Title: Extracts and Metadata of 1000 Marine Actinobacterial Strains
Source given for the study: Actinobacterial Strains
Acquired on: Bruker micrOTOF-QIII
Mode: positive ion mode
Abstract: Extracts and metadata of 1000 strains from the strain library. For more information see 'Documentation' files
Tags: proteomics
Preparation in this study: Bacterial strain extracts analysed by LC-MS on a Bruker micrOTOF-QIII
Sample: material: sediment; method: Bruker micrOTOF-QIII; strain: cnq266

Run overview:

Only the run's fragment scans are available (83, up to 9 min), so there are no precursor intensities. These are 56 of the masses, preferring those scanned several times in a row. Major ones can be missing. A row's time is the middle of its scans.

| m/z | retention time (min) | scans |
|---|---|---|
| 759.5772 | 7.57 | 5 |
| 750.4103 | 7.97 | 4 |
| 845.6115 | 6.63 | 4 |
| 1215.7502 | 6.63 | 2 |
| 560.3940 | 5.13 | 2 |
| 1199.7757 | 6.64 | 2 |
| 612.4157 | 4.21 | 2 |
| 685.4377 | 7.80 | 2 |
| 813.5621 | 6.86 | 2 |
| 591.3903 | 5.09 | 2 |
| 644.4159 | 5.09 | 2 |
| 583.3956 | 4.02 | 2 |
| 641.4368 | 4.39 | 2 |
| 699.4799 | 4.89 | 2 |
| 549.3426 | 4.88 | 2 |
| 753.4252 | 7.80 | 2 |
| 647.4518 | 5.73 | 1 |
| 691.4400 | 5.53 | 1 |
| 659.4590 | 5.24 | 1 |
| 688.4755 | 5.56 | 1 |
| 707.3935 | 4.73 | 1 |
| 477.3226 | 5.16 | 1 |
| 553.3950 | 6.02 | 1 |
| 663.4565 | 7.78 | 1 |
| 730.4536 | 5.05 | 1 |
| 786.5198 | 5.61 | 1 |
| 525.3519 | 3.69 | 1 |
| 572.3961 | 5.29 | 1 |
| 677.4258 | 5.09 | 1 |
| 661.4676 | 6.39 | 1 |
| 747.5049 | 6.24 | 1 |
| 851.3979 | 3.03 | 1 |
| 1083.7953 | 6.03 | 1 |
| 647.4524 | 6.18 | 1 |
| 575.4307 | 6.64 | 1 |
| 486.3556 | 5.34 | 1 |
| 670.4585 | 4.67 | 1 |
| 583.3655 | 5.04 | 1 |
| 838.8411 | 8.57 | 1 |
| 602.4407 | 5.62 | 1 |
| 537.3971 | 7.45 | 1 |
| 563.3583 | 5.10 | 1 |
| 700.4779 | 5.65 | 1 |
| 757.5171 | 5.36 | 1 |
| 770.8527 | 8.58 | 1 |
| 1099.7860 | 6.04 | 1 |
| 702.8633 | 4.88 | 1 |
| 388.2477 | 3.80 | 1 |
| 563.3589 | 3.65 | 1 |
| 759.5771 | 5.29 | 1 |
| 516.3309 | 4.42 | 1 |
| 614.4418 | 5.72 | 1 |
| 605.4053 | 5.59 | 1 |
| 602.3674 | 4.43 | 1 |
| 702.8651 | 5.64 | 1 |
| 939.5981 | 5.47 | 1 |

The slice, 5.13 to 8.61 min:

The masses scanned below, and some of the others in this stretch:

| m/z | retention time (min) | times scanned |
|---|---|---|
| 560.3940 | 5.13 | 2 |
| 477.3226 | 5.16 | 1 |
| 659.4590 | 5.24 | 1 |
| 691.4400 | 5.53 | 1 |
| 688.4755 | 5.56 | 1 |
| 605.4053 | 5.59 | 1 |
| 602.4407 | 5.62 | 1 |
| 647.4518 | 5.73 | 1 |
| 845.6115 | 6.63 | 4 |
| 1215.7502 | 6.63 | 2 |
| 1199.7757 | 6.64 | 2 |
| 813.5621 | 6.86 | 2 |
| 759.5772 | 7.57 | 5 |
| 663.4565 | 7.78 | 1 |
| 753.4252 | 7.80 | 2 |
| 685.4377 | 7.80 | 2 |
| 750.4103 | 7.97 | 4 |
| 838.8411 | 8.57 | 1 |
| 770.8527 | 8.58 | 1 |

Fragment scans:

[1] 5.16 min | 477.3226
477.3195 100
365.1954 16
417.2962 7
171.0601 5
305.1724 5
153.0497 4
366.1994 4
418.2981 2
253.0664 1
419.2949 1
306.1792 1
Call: Ion formula probably C26H46NaO6+. Confidence 0.62.
Peak assignments: 477.3195 C26H46NaO6+ precursor; 417.2962 C24H42NaO4+ (loss of C2H4O2); 365.1954 C18H30NaO6+ (loss of C8H16); 305.1724 C16H26NaO4+ (loss of C10H20O2)

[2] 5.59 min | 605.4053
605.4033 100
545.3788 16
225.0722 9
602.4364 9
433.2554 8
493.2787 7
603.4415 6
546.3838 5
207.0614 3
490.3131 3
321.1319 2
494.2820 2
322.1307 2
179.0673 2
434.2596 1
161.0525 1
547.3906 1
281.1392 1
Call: Ion formula probably C33H58NaO8+. Confidence 0.58.
Peak assignments: 605.4033 C33H58NaO8+ precursor; 547.3906 C31H56NaO6+ (loss of C2H2O2); 545.3788 C31H54NaO6+ (loss of C2H4O2); 493.2787 C25H42NaO8+ (loss of C8H16); 433.2554 C23H38NaO6+ (loss of C10H20O2); 207.0614 C9H12NaO4+; 179.0673 C8H12NaO3+

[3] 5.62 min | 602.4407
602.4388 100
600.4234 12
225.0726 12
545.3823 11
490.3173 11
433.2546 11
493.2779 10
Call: Ion formula probably C34H61NNaO6+. Confidence 0.51.
Peak assignments: 602.4388 C34H61NNaO6+ precursor; 545.3823 C31H54NaO6+ (loss of C3H7N); 490.3173 C26H45NNaO6+ (loss of C8H16); 433.2546 C23H38NaO6+ (loss of C11H23N); 225.0726 C9H14NaO5+

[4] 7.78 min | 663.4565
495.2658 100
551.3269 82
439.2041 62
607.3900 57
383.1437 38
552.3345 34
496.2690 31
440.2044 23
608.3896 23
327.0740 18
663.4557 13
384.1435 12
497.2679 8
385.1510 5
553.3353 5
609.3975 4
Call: [M+H]+ of C42H63O4P, probably Tris(2,4-di-tert-butylphenyl)phosphate, CC(C)(C)c1ccc(OP(=O)(Oc2ccc(C(C)(C)C)cc2C(C)(C)C)Oc2ccc(C(C)(C)C)cc2C(C)(C)C)c(C(C)(C)C)c1. Confidence 0.84.
Structure candidates for C42H63O4P [M+H]+, most likely first: Tris(2,4-di-tert-butylphenyl)phosphate, CC(C)(C)c1ccc(OP(=O)(Oc2ccc(C(C)(C)C)cc2C(C)(C)C)Oc2ccc(C(C)(C)C)cc2C(C)(C)C)c(C(C)(C)C)c1, p=84%; other, p=16%
Peak assignments: 663.4557 C42H64O4P+ precursor; 607.3900 C38H56O4P+ (loss of C4H8); 551.3269 C34H48O4P+ (loss of C8H16); 495.2658 C30H40O4P+ (loss of C12H24); 439.2041 C26H32O4P+; 383.1437 C22H24O4P+

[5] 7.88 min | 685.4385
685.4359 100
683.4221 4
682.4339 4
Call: Comes out with scan 4, and together they fit one molecule, C42H63O4P, as [M+H]+ there and [M+Na]+ here. That would make the ion C42H63NaO4P+.

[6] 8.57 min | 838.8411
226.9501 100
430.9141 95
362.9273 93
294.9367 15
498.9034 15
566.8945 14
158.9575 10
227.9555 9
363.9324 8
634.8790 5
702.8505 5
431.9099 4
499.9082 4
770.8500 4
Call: Likely salt cluster ion. Confidence 0.89.

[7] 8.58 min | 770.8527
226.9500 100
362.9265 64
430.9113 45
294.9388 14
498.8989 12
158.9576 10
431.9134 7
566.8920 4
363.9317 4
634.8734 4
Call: Likely salt cluster ion. Confidence 0.90.

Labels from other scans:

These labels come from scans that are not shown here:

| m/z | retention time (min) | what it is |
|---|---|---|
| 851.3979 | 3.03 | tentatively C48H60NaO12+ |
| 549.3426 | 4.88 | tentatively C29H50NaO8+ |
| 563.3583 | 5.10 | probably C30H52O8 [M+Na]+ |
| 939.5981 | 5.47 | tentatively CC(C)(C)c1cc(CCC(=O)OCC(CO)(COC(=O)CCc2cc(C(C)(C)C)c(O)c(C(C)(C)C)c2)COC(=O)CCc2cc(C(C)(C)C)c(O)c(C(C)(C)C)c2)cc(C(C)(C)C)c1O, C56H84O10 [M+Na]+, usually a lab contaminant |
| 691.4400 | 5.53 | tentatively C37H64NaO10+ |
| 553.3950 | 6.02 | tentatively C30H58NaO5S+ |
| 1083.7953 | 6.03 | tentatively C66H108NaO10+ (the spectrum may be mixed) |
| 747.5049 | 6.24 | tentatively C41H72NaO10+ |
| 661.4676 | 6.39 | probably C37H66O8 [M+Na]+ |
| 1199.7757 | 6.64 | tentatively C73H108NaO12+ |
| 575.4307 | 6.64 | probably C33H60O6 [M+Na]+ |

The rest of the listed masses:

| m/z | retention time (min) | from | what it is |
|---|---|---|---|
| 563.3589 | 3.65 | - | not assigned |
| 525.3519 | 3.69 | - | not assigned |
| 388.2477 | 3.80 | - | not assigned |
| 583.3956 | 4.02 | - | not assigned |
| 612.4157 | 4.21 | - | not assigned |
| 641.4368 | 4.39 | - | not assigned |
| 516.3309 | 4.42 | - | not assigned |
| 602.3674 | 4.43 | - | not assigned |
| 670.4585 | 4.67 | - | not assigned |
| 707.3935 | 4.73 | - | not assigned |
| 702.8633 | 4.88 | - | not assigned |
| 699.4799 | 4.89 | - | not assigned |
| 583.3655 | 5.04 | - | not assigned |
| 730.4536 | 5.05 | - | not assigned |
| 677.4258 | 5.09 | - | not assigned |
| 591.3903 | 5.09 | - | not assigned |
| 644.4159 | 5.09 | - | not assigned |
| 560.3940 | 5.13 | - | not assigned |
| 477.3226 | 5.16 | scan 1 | tentatively C26H46NaO6+ |
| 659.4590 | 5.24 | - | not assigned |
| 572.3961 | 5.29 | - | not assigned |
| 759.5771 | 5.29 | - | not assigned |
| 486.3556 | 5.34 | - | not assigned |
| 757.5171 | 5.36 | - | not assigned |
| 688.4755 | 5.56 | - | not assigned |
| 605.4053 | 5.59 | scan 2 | tentatively C33H58NaO8+ |
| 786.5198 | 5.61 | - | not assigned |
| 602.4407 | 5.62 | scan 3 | tentatively C34H61NNaO6+ |
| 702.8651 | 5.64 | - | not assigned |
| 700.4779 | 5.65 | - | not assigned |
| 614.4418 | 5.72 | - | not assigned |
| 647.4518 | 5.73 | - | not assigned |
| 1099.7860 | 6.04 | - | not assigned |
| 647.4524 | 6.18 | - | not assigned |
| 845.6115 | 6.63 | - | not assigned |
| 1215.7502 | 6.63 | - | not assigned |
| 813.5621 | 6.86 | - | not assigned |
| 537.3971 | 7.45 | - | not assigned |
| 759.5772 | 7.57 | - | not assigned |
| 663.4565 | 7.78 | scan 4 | likely Tris(2,4-di-tert-butylphenyl)phosphate, C42H63O4P [M+H]+, usually a lab contaminant |
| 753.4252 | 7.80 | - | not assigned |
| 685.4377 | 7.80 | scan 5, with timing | probably [M+Na]+ of the molecule that gives 663.4565 (likely Tris(2,4-di-tert-butylphenyl)phosphate), usually a lab contaminant |
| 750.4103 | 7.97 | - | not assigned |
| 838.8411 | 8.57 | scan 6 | probably a salt cluster ion |
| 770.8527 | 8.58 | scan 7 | probably a salt cluster ion |

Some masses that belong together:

- At 7.78 min, 2 masses probably come from one molecule, likely Tris(2,4-di-tert-butylphenyl)phosphate (C42H63O4P), usually a lab contaminant: 663.4565 [M+H]+ and 685.4377 [M+Na]+.